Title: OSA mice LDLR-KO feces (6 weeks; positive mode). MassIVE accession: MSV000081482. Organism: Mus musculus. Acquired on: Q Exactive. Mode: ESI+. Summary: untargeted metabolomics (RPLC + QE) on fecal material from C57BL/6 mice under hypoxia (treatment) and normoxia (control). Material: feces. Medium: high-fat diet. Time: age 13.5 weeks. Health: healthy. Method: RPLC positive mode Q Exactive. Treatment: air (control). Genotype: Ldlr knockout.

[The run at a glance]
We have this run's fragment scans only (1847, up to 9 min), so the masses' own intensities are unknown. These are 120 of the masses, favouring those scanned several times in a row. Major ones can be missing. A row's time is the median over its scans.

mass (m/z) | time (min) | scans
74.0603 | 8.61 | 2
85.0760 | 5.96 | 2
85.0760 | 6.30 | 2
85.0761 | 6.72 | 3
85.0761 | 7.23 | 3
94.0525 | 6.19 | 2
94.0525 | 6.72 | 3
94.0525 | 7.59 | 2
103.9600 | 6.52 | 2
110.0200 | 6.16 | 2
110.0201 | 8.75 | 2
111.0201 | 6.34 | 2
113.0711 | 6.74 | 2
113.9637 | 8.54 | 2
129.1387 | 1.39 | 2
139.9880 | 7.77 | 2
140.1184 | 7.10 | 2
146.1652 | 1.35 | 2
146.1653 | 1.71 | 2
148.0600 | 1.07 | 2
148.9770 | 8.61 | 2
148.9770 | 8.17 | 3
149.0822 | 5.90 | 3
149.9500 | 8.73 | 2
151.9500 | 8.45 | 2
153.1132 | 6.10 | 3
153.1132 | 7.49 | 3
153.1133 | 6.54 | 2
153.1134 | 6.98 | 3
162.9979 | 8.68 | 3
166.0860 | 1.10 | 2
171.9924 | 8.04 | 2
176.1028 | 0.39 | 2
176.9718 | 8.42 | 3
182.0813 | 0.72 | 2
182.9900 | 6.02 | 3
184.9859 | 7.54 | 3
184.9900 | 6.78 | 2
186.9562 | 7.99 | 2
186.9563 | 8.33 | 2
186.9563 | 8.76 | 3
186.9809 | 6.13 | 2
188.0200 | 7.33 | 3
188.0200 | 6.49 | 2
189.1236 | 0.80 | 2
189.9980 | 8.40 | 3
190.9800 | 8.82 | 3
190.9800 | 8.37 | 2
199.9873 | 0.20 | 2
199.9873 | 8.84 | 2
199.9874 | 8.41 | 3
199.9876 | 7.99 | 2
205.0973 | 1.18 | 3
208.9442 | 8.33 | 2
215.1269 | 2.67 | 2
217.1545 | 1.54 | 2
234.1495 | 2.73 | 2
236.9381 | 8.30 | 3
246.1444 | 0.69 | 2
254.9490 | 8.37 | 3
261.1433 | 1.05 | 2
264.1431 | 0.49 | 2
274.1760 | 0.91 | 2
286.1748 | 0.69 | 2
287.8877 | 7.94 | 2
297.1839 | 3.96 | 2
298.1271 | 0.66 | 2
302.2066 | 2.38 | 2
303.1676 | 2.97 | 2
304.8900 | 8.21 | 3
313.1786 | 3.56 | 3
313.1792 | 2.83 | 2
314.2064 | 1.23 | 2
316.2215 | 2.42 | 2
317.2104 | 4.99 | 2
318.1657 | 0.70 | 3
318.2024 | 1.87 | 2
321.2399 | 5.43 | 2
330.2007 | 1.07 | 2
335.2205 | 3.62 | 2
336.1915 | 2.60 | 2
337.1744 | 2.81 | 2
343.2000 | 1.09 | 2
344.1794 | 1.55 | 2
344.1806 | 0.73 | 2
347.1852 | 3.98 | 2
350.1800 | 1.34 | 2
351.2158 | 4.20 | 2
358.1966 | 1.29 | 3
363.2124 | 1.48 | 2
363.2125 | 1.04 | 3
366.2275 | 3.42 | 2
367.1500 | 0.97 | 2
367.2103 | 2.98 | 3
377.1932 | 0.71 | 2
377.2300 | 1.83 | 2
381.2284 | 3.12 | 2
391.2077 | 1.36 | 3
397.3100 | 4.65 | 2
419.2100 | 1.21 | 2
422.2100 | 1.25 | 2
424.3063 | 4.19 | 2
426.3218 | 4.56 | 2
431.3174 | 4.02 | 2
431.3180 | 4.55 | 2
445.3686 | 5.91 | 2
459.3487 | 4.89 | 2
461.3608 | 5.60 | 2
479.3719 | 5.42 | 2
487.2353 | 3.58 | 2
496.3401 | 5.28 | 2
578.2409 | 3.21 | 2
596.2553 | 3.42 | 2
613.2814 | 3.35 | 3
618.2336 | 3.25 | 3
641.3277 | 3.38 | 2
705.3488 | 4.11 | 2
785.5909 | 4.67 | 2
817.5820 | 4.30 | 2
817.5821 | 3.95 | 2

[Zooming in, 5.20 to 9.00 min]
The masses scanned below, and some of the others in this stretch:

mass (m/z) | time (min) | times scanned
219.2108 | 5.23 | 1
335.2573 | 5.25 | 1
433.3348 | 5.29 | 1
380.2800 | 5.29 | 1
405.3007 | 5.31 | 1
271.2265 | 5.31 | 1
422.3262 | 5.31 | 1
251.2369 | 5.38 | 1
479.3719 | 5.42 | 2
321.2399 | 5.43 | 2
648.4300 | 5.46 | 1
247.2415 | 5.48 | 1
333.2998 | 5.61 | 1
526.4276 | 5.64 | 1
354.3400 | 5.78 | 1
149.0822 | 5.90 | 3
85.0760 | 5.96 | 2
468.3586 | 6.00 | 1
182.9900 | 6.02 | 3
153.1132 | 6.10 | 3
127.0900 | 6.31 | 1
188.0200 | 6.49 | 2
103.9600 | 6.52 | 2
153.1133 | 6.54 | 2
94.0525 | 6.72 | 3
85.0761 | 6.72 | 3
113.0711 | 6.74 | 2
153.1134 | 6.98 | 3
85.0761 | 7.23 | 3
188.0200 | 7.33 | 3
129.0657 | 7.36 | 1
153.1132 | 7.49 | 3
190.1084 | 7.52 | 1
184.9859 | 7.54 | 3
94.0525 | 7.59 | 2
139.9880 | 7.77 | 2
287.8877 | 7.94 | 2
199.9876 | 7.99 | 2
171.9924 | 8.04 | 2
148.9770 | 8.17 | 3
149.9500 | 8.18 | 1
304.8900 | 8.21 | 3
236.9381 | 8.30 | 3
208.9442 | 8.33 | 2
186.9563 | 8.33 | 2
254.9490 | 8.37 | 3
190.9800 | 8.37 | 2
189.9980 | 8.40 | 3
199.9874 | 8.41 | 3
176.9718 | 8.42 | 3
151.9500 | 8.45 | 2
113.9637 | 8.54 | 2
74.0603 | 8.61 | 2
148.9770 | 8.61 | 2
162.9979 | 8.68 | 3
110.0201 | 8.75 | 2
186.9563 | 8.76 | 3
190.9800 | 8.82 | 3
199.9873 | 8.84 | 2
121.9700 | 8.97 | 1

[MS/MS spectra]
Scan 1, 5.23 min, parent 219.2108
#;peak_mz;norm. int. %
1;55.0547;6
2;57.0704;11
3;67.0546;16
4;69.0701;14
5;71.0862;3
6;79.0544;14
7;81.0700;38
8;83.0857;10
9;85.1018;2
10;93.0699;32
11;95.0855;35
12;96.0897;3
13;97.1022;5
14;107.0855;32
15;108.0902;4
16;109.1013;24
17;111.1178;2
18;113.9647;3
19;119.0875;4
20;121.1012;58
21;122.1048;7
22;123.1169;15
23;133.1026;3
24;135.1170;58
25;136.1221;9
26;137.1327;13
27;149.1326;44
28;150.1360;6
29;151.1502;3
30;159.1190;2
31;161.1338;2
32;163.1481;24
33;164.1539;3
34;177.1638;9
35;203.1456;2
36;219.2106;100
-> The ion is C16H27+.
Peaks: 55.0547 = C4H7+ loss of C12H20; 57.0704 = C4H9+ loss of C12H18; 67.0546 = C5H7+ loss of C11H20; 69.0701 = C5H9+ loss of C11H18; 71.0862 = C5H11+ loss of C11H16; 79.0544 = C6H7+ loss of C10H20; 81.0700 = C6H9+ loss of C10H18; 83.0857 = C6H11+ loss of C10H16; 93.0699 = C7H9+ loss of C9H18; 95.0855 = C7H11+ loss of C9H16; 97.1022 = C7H13+ loss of C9H14; 107.0855 = C8H11+ loss of C8H16; 109.1013 = C8H13+ loss of C8H14; 121.1012 = C9H13+ loss of C7H14; 123.1169 = C9H15+ loss of C7H12; 135.1170 = C10H15+ loss of C6H12; 137.1327 = C10H17+ loss of C6H10; 149.1326 = C11H17+ loss of C5H10; 163.1481 = C12H19+ loss of C4H8; 177.1638 = C13H21+ loss of C3H6; 219.2106 = C16H27+ (precursor)

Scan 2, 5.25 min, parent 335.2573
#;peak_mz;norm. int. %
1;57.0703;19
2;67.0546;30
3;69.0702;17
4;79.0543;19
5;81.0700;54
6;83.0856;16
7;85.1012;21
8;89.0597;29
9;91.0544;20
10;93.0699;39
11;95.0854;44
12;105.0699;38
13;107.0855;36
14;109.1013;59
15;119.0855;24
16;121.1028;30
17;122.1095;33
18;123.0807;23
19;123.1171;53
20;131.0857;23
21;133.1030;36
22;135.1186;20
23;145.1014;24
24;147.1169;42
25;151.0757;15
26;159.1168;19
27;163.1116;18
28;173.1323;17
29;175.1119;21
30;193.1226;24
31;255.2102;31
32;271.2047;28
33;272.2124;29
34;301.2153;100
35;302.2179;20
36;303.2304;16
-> The ion is C21H35O3+.
Chance of each structure for C21H34O3 [M+H]+: CCOC12CCC3C(CCC4C(C)(C)CCCC43C)(C1)OC(=O)C2 5%; Siegesmethyletheric acid, COCC1CC23CCC4C(C)(C(=O)O)CCCC4(C)C2CCC1C3 4%; COC1(OC)CCC2(C)C(CCC3C4CCC(=O)C4(C)CCC32)C1 3%; something else 88%
Peaks: 57.0703 = C4H9+; 67.0546 = C5H7+; 69.0702 = C5H9+; 79.0543 = C6H7+; 81.0700 = C6H9+; 83.0856 = C6H11+; 85.1012 = C6H13+; 91.0544 = C7H7+; 93.0699 = C7H9+; 95.0854 = C7H11+; 105.0699 = C8H9+; 107.0855 = C8H11+; 109.1013 = C8H13+; 119.0855 = C9H11+; 123.0807 = C8H11O+; 123.1171 = C9H15+; 131.0857 = C10H11+; 145.1014 = C11H13+ loss of C10H22O3; 147.1169 = C11H15+ loss of C10H20O3; 151.0757 = C9H11O2+ loss of C12H24O; 159.1168 = C12H15+ loss of C9H20O3; 163.1116 = C11H15O+ loss of C10H20O2; 173.1323 = C13H17+ loss of C8H18O3; 175.1119 = C12H15O+ loss of C9H20O2; 193.1226 = C12H17O2+ loss of C9H18O; 255.2102 = C19H27+; 271.2047 = C19H27O+; 272.2124 = C19H28O+•; 301.2153 = C20H29O2+; 303.2304 = C20H31O2+ loss of CH4O

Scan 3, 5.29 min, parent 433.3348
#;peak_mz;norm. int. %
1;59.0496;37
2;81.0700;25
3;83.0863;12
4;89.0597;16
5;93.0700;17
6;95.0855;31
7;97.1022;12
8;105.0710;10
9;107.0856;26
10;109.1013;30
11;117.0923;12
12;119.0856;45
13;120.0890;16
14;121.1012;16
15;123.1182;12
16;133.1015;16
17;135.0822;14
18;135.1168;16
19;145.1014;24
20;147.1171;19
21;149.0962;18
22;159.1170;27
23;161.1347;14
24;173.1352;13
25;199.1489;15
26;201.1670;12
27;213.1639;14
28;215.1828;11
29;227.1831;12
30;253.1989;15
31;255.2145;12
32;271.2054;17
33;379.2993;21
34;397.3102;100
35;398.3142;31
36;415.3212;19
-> The ion is C27H45O4+. Likely class: Steroids and steroid derivatives.
Chance of each structure: 3beta,4beta-dihydroxycholest-5-en-26-oate, CC(CCCC(C)C1CCC2C3CC=C4C(O)C(O)CCC4(C)C3CCC12C)C(=O)O as [M+H]+ 5%; trihydroxycholestanoic acid, CC(CCCC(C)C1CCC2C3C(O)CC4CC(O)CCC4(C)C3CC(O)C12C)C(=O)O as [M+H-H2O]+ 4%; CC(CCCC(C)C1CC(O)C2C3C(O)CC4CC(O)CCC4(C)C3CCC12C)C(=O)O as [M+H-H2O]+ 3%; CC(CCCC(C)C1C(O)CC2C3C(O)CC4CC(O)CCC4(C)C3CCC21C)C(=O)O as [M+H-H2O]+ 3%; something else 85%
Peaks: 59.0496 = C3H7O+; 81.0700 = C6H9+; 83.0863 = C6H11+; 93.0700 = C7H9+; 95.0855 = C7H11+; 97.1022 = C7H13+; 105.0710 = C8H9+; 107.0856 = C8H11+; 109.1013 = C8H13+; 119.0856 = C9H11+; 121.1012 = C9H13+; 133.1015 = C10H13+; 135.1168 = C10H15+; 145.1014 = C11H13+; 147.1171 = C11H15+; 149.0962 = C10H13O+; 159.1170 = C12H15+; 199.1489 = C15H19+; 213.1639 = C16H21+; 271.2054 = C19H27O+ loss of C8H18O3; 379.2993 = C27H39O+ loss of 3 H2O; 397.3102 = C27H41O2+ loss of 2 H2O; 415.3212 = C27H43O3+ loss of H2O

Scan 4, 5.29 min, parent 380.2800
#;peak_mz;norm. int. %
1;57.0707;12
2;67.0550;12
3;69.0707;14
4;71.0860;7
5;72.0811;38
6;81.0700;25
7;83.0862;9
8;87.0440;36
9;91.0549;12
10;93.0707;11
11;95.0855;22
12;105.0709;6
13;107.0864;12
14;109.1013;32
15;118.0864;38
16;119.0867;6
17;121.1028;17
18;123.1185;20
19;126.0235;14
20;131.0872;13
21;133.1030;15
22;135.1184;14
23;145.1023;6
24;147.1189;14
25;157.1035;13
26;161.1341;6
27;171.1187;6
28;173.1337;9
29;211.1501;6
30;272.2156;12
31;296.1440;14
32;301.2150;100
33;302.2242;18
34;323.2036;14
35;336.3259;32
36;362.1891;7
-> Best ion formula, uncertain: C22H38NO4+.
Peaks: 57.0707 = C4H9+; 67.0550 = C5H7+; 69.0707 = C5H9+; 71.0860 = C5H11+; 81.0700 = C6H9+; 83.0862 = C6H11+; 87.0440 = C4H7O2+; 91.0549 = C7H7+; 93.0707 = C7H9+; 95.0855 = C7H11+; 105.0709 = C8H9+; 107.0864 = C8H11+; 109.1013 = C8H13+; 145.1023 = C11H13+; 173.1337 = C13H17+; 272.2156 = C19H28O+•; 301.2150 = C20H29O2+; 302.2242 = C20H30O2+•

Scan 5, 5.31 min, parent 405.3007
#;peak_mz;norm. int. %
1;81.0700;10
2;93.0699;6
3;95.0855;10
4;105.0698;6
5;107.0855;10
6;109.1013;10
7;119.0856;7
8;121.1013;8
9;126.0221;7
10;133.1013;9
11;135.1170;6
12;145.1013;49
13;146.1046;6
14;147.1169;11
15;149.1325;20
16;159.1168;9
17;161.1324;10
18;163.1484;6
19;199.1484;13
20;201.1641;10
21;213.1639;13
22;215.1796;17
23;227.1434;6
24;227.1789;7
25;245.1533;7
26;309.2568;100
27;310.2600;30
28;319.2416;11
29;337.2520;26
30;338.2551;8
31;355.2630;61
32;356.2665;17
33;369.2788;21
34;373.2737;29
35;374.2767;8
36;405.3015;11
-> [M+H]+, C25H40O4, COC(=O)CCC(C)C1CCC2C3CCC4CC(O)CCC4(C)C3CC(=O)C12C, methyl (3alpha)-3-hydroxy-12-oxocholan-24-oate [level 2]. (Lipids and lipid-like molecules / Steroids and steroid derivatives).
Peaks: 81.0700 = C6H9+; 93.0699 = C7H9+; 95.0855 = C7H11+; 105.0698 = C8H9+; 107.0855 = C8H11+; 109.1013 = C8H13+; 119.0856 = C9H11+; 121.1013 = C9H13+; 133.1013 = C10H13+; 135.1170 = C10H15+; 145.1013 = C11H13+; 147.1169 = C11H15+; 149.1325 = C11H17+; 159.1168 = C12H15+; 161.1324 = C12H17+; 163.1484 = C12H19+; 199.1484 = C15H19+; 201.1641 = C15H21+; 213.1639 = C16H21+ loss of C9H20O4; 215.1796 = C16H23+ loss of C9H18O4; 227.1789 = C17H23+ loss of C8H18O4; 245.1533 = C16H21O2+ loss of C9H20O2; 309.2568 = C23H33+; 319.2416 = C24H31+; 337.2520 = C24H33O+; 355.2630 = C24H35O2+; 369.2788 = C25H37O2+ loss of 2 H2O; 373.2737 = C24H37O3+ loss of CH4O; 405.3015 = C25H41O4+ (precursor)

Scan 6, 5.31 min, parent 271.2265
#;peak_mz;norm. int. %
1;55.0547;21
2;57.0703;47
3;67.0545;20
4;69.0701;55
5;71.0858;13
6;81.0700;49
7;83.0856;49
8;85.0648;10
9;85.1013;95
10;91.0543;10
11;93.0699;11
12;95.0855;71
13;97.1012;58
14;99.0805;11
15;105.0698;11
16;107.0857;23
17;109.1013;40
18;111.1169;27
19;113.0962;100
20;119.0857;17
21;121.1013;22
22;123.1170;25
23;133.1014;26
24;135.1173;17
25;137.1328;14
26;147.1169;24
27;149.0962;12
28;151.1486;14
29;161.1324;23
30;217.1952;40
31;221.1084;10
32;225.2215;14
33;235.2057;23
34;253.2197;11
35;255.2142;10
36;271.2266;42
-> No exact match. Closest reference: 9,10-Dihydroxystearic acid, CCCCCCCCC(O)C(O)CCCCCCCC(=O)O ([M+H-H2O]+ 299.2581), shifted by -28.0313 (-C2H4). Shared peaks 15, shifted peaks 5. That gives C16H31O3+. The formula is firmer than the structure.
Peaks: 55.0547 = C4H7+; 57.0703 = C4H9+; 67.0545 = C5H7+; 69.0701 = C5H9+; 71.0858 = C5H11+; 81.0700 = C6H9+ loss of C10H22O3; 83.0856 = C6H11+ loss of C10H20O3; 85.1013 = C6H13+ loss of C10H18O3; 95.0855 = C7H11+ loss of C9H20O3; 97.1012 = C7H13+ loss of C9H18O3; 105.0698 = C8H9+; 109.1013 = C8H13+ loss of C8H18O3; 111.1169 = C8H15+ loss of C8H16O3; 113.0962 = C7H13O+ loss of C9H18O2; 119.0857 = C9H11+; 123.1170 = C9H15+ loss of C7H16O3; 133.1014 = C10H13+; 147.1169 = C11H15+; 217.1952 = C16H25+ loss of 3 H2O; 225.2215 = C15H29O+ loss of CH2O2; 235.2057 = C16H27O+ loss of 2 H2O; 271.2266 = C16H31O3+ (precursor)

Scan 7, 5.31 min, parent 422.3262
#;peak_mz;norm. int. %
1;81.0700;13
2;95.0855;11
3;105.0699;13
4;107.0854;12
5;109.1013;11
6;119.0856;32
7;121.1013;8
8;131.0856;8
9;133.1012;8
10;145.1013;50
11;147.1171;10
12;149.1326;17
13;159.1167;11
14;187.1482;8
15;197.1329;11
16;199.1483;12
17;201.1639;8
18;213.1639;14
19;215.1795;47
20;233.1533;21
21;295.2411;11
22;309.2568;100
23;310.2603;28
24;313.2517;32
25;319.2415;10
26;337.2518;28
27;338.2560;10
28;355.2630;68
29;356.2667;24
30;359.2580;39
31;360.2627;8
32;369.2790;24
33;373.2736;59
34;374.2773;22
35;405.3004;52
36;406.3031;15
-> Elutes with scan 5, and together they fit one molecule, C25H40O4, as [M+H]+ there and [M+NH4]+ here. That would make the ion C25H44NO4+.
Peaks: 81.0700 = C6H9+; 95.0855 = C7H11+; 105.0699 = C8H9+; 107.0854 = C8H11+; 109.1013 = C8H13+; 119.0856 = C9H11+; 121.1013 = C9H13+; 131.0856 = C10H11+; 133.1012 = C10H13+; 145.1013 = C11H13+; 147.1171 = C11H15+; 149.1326 = C11H17+; 159.1167 = C12H15+; 187.1482 = C14H19+; 197.1329 = C15H17+; 199.1483 = C15H19+; 201.1639 = C15H21+; 213.1639 = C16H21+; 215.1795 = C16H23+; 233.1533 = C15H21O2+ loss of C10H23NO2; 295.2411 = C22H31+; 309.2568 = C23H33+; 313.2517 = C22H33O+; 319.2415 = C24H31+; 337.2518 = C24H33O+; 355.2630 = C24H35O2+; 359.2580 = C23H35O3+; 369.2790 = C25H37O2+ loss of 2 H2O + NH3; 373.2736 = C24H37O3+; 405.3004 = C25H41O4+ loss of NH3

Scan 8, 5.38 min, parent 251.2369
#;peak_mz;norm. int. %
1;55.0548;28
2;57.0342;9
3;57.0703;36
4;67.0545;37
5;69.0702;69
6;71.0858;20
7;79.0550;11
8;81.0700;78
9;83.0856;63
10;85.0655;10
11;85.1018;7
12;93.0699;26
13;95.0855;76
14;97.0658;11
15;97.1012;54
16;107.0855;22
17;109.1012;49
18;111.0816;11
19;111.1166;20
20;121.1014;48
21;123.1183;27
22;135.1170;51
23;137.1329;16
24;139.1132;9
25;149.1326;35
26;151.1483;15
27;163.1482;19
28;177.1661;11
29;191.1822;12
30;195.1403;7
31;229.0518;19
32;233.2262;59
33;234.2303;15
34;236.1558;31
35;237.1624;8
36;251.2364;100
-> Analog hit: FA 16:1 | [M+H-H2O]+ | delta +14.0157 | +CH2. 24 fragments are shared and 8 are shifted. Ion formula C17H31O+. Likely change: one more CH2 (methylated form or homolog).
Peaks: 55.0548 = C4H7+ loss of C13H24O; 57.0342 = C3H5O+ loss of C14H26; 57.0703 = C4H9+ loss of C13H22O; 67.0545 = C5H7+ loss of C12H24O; 69.0702 = C5H9+ loss of C12H22O; 71.0858 = C5H11+ loss of C12H20O; 79.0550 = C6H7+ loss of C11H24O; 81.0700 = C6H9+ loss of C11H22O; 83.0856 = C6H11+ loss of C11H20O; 85.0655 = C5H9O+ loss of C12H22; 85.1018 = C6H13+ loss of C11H18O; 93.0699 = C7H9+ loss of C10H22O; 95.0855 = C7H11+ loss of C10H20O; 97.0658 = C6H9O+ loss of C11H22; 97.1012 = C7H13+ loss of C10H18O; 107.0855 = C8H11+ loss of C9H20O; 109.1012 = C8H13+ loss of C9H18O; 111.0816 = C7H11O+ loss of C10H20; 111.1166 = C8H15+ loss of C9H16O; 121.1014 = C9H13+ loss of C8H18O; 135.1170 = C10H15+ loss of C7H16O; 137.1329 = C10H17+ loss of C7H14O; 149.1326 = C11H17+ loss of C6H14O; 151.1483 = C11H19+ loss of C6H12O; 163.1482 = C12H19+ loss of C5H12O; 233.2262 = C17H29+ loss of H2O; 251.2364 = C17H31O+ (precursor)

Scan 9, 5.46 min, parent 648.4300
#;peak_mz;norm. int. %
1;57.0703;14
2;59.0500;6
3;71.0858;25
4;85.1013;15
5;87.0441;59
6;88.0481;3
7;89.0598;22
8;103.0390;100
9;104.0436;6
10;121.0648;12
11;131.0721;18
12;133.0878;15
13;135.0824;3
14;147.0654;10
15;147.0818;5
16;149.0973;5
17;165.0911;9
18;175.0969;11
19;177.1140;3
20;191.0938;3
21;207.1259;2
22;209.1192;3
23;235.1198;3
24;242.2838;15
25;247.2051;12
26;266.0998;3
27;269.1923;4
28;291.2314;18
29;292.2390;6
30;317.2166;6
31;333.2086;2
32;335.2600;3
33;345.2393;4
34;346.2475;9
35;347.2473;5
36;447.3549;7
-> C33H62NO11+; most likely C33H58O11 as [M+NH4]+. No structure assigned. Likely class: Phenol ethers.
Chance of each structure for C33H58O11 [M+NH4]+: CCCCCCCCCc1ccc(OCCOCCOCCOCCOCCOCCOCCOCCOCC(=O)O)cc1 (in silico) 11%; CCC(C)CCC(CC)c1ccc(OCCOCCOCCOCCOCCOCCOCCOCCOCC(=O)O)cc1 5%; something else 84%
Peaks: 57.0703 = C4H9+; 59.0500 = C3H7O+; 71.0858 = C5H11+; 85.1013 = C6H13+; 87.0441 = C4H7O2+; 89.0598 = C4H9O2+; 103.0390 = C4H7O3+; 121.0648 = C8H9O+; 147.0654 = C6H11O4+; 149.0973 = C10H13O+; 165.0911 = C10H13O2+; 175.0969 = C8H15O4+; 242.2838 = C16H36N+; 247.2051 = C17H27O+; 291.2314 = C19H31O2+

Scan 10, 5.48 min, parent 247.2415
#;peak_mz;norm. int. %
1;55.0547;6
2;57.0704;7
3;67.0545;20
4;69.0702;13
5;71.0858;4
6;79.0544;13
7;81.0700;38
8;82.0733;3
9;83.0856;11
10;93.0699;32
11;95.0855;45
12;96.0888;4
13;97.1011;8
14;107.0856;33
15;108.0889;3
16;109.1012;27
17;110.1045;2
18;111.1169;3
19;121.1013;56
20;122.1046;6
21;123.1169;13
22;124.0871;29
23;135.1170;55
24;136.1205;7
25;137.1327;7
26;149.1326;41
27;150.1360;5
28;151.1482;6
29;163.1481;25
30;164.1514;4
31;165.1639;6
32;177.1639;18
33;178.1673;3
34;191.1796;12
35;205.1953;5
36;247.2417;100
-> The ion is C18H31+.
Peaks: 55.0547 = C4H7+ loss of C14H24; 57.0704 = C4H9+ loss of C14H22; 67.0545 = C5H7+ loss of C13H24; 69.0702 = C5H9+ loss of C13H22; 71.0858 = C5H11+ loss of C13H20; 79.0544 = C6H7+ loss of C12H24; 81.0700 = C6H9+ loss of C12H22; 83.0856 = C6H11+ loss of C12H20; 93.0699 = C7H9+ loss of C11H22; 95.0855 = C7H11+ loss of C11H20; 97.1011 = C7H13+ loss of C11H18; 107.0856 = C8H11+ loss of C10H20; 109.1012 = C8H13+ loss of C10H18; 111.1169 = C8H15+ loss of C10H16; 121.1013 = C9H13+ loss of C9H18; 123.1169 = C9H15+ loss of C9H16; 135.1170 = C10H15+ loss of C8H16; 137.1327 = C10H17+ loss of C8H14; 149.1326 = C11H17+ loss of C7H14; 151.1482 = C11H19+ loss of C7H12; 163.1481 = C12H19+ loss of C6H12; 165.1639 = C12H21+ loss of C6H10; 177.1639 = C13H21+ loss of C5H10; 191.1796 = C14H23+ loss of C4H8; 205.1953 = C15H25+ loss of C3H6; 247.2417 = C18H31+ (precursor)

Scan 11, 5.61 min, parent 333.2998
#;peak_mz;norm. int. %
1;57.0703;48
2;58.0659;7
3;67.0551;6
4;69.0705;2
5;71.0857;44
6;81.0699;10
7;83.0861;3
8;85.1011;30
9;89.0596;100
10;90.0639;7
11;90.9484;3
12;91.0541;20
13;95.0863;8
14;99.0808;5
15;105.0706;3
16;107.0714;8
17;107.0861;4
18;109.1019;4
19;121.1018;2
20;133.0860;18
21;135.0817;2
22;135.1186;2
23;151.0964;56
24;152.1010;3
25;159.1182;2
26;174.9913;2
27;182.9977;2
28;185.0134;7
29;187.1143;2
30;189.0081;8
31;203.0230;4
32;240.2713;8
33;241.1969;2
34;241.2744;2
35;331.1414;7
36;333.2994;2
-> [M+H]+ of C19H40O4; a weak lead is 2-[2-(2-tridecoxyethoxy)ethoxy]ethanol, CCCCCCCCCCCCCOCCOCCOCCO or something close to it.
Peaks: 57.0703 = C4H9+; 67.0551 = C5H7+; 71.0857 = C5H11+; 81.0699 = C6H9+; 85.1011 = C6H13+; 91.0541 = C7H7+; 95.0863 = C7H11+; 99.0808 = C6H11O+; 107.0714 = C4H11O3+; 107.0861 = C8H11+; 109.1019 = C8H13+; 151.0964 = C6H15O4+ loss of C13H26; 333.2994 = C19H41O4+ (precursor)

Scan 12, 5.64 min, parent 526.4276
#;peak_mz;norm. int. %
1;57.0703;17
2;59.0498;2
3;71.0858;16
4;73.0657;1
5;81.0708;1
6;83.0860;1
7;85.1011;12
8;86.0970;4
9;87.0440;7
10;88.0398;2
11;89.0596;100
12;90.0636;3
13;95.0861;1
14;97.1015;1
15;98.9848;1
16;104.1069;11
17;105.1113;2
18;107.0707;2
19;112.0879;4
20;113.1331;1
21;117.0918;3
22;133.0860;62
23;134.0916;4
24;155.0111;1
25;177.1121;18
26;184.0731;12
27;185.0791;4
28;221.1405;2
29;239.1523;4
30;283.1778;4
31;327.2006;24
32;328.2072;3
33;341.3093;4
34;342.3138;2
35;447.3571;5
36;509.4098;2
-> C27H60NO8+; most likely C27H56O8 as [M+NH4]+. No structure assigned. Likely class: Organooxygen compounds.
Chance of each structure for C27H56O8 [M+NH4]+: CCCCCCCCCCCCCOCCOCCOCCOCCOCCOCCOCCO 19%; CCCCCCCCCCCC(C)OCCOCCOCCOCCOCCOCCOCCO (in silico) 10%; something else 71%
Peaks: 57.0703 = C4H9+; 71.0858 = C5H11+; 85.1011 = C6H13+; 87.0440 = C4H7O2+; 327.2006 = C14H31O8+ loss of C13H29N

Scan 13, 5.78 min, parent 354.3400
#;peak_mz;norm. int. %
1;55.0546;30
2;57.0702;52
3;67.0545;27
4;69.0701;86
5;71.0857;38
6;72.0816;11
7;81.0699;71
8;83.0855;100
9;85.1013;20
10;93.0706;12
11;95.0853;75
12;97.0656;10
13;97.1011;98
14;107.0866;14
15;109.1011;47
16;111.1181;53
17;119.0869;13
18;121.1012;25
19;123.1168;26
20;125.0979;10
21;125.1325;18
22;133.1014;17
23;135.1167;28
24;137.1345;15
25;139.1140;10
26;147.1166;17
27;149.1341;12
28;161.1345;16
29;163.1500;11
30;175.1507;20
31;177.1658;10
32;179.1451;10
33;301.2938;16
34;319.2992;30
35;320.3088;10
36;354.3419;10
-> Small ions: 147.1166 C11H15+, 135.1167 C10H15+, 133.1014 C10H13+, 125.1325 C9H17+, 123.1168 C9H15+, 121.1012 C9H13+, 111.1181 C8H15+, 109.1011 C8H13+, 107.0866 C8H11+, 97.1011 C7H13+, 97.0656 C6H9O+, 95.0853 C7H11+, 93.0706 C7H9+, 85.1013 C6H13+, 83.0855 C6H11+, 81.0699 C6H9+, 72.0816 C4H10N+, 71.0857 C5H11+, 69.0701 C5H9+, 67.0545 C5H7+, 57.0702 C4H9+, 55.0546 C4H7+.

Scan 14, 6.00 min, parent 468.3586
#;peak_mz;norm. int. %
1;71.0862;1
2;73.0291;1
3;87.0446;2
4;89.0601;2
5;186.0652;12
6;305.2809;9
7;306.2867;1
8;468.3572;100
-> Ranked ion formulas (unconfirmed): C29H46N3O2+ 0.38. Small ions: 89.0601 C4H9O2+, 87.0446 C4H7O2+, 73.0291 C3H5O2+, 71.0862 C5H11+.

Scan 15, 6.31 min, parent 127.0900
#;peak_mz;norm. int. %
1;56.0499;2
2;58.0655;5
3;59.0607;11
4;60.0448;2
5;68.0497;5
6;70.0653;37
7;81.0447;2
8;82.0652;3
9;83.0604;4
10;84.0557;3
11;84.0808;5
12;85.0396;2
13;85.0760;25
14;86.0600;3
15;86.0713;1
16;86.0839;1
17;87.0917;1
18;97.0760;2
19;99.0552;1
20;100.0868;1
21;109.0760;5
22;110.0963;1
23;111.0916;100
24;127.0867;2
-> Unknown.

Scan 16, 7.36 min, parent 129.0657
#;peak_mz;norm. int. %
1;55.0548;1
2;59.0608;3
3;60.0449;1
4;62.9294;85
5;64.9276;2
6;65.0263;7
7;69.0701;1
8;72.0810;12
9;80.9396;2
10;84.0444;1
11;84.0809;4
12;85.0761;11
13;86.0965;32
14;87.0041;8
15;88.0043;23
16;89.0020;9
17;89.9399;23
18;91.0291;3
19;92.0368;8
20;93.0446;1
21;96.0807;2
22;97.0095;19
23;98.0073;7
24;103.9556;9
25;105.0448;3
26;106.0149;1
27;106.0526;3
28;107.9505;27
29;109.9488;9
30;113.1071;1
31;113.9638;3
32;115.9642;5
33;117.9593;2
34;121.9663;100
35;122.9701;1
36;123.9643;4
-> Best ion formula, uncertain: C5H9N2O2+. Some main peaks are unassigned, so the spectrum may be mixed.

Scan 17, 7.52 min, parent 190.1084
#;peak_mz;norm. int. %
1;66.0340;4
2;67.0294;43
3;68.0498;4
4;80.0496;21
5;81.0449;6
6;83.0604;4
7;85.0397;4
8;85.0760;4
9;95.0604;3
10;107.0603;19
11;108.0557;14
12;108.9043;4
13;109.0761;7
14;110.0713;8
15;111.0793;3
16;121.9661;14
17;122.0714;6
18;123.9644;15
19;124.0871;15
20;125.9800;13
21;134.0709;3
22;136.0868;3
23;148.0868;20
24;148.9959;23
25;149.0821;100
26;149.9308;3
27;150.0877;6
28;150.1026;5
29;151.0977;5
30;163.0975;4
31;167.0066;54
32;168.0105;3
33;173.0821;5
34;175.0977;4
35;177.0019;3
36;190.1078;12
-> Best ion formula, uncertain: C9H12N5+.
Peaks: 67.0294 = C3H3N2+ loss of C6H9N3; 80.0496 = C5H6N+ loss of C4H6N4; 81.0449 = C4H5N2+ loss of C5H7N3; 83.0604 = C4H7N2+ loss of C5H5N3; 107.0603 = C6H7N2+ loss of C3H5N3; 108.0557 = C5H6N3+ loss of C4H6N2; 109.0761 = C6H9N2+ loss of C3H3N3; 110.0713 = C5H8N3+ loss of C4H4N2; 122.0714 = C6H8N3+ loss of C3H4N2; 124.0871 = C6H10N3+ loss of C3H2N2; 148.0868 = C8H10N3+ loss of CH2N2; 149.0821 = C7H9N4+ loss of C2H3N; 150.1026 = C8H12N3+ loss of CN2; 151.0977 = C7H11N4+ loss of C2HN; 173.0821 = C9H9N4+ loss of NH3; 190.1078 = C9H12N5+ (precursor)

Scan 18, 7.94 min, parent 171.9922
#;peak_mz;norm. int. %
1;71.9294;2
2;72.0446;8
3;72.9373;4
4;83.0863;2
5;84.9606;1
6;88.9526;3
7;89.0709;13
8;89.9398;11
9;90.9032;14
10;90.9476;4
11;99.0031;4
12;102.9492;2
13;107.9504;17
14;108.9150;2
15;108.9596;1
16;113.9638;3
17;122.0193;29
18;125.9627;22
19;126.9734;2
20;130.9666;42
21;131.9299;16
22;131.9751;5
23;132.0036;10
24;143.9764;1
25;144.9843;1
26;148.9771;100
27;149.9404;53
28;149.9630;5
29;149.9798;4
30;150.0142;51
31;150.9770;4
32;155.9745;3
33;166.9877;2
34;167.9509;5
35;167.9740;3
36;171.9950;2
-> Likely inorganic or metal-containing ion.

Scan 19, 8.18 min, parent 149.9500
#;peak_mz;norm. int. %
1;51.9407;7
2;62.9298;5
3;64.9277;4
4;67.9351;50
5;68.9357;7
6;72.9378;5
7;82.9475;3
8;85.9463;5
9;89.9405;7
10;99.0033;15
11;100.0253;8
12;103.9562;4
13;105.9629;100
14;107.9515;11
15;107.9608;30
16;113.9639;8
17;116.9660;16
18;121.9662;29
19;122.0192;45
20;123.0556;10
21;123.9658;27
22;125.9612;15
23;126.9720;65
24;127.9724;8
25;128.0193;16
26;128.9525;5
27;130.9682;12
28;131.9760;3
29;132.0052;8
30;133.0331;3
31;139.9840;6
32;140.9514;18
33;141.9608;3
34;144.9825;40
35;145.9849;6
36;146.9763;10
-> Likely inorganic or metal-containing ion.

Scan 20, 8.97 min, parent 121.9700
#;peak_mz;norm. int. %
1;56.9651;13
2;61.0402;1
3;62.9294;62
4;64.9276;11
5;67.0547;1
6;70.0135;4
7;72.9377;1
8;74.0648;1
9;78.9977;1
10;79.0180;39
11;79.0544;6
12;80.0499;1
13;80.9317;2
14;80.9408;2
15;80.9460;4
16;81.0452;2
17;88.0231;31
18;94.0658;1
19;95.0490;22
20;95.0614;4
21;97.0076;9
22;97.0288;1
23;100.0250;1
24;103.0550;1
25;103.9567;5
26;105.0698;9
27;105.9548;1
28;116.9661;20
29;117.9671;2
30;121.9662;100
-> Unassigned.

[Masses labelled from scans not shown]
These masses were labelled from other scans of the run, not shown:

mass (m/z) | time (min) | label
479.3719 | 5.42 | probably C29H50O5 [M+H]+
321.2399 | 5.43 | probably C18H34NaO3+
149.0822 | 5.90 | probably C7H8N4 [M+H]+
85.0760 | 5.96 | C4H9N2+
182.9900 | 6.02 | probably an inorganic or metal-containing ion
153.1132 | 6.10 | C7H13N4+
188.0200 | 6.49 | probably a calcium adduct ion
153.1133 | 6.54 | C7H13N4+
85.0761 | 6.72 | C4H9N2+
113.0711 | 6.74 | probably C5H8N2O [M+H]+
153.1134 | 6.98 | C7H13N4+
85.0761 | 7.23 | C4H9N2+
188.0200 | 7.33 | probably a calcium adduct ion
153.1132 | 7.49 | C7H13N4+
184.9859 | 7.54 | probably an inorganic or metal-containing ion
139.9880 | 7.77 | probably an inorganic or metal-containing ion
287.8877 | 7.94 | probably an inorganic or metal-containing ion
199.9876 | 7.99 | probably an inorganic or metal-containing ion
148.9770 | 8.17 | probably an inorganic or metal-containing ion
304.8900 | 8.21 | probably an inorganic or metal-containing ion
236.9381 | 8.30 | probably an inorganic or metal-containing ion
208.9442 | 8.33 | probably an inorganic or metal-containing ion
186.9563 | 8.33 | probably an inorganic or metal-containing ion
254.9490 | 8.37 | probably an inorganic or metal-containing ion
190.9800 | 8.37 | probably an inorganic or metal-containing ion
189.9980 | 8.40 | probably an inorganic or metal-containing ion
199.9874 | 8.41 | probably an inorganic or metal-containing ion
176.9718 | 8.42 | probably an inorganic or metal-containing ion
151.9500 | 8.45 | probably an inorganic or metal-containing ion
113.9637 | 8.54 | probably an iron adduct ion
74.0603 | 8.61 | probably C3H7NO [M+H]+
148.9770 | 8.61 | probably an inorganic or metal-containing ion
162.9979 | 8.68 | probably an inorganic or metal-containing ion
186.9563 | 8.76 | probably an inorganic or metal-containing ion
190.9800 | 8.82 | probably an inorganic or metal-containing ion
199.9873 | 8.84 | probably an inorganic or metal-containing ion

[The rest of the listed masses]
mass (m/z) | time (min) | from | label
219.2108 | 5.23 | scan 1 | C16H27+
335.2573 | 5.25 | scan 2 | C21H35O3+
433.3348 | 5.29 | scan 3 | C27H45O4+
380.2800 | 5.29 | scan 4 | tentatively C22H38NO4+
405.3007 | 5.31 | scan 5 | putatively methyl (3alpha)-3-hydroxy-12-oxocholan-24-oate, C25H40O4 [M+H]+
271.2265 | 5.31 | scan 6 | C16H31O3+
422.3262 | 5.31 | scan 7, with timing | probably [M+NH4]+ of the molecule that gives 405.3007 (C25H40O4)
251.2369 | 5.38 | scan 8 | C17H31O+
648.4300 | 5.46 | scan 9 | probably C33H58O11 [M+NH4]+
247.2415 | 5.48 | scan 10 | C18H31+
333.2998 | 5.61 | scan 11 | tentatively 2-[2-(2-tridecoxyethoxy)ethoxy]ethanol or an isomer, C19H40O4 [M+H]+, usually a lab contaminant
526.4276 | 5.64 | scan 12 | probably C27H56O8 [M+NH4]+
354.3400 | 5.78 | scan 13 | unlabelled
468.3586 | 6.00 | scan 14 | unlabelled
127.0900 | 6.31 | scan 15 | unlabelled
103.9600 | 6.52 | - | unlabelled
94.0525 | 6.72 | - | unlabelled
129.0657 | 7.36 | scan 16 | tentatively C5H9N2O2+ (the spectrum may be mixed)
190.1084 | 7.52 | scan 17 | tentatively C9H12N5+
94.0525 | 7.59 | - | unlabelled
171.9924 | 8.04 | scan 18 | probably an inorganic or metal-containing ion
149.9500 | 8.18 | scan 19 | probably an inorganic or metal-containing ion
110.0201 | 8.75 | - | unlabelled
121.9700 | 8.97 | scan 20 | unlabelled

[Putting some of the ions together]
- At 5.31 min, 2 masses probably come from one molecule, putatively methyl (3alpha)-3-hydroxy-12-oxocholan-24-oate (C25H40O4): 405.3007 [M+H]+ and 422.3262 [M+NH4]+.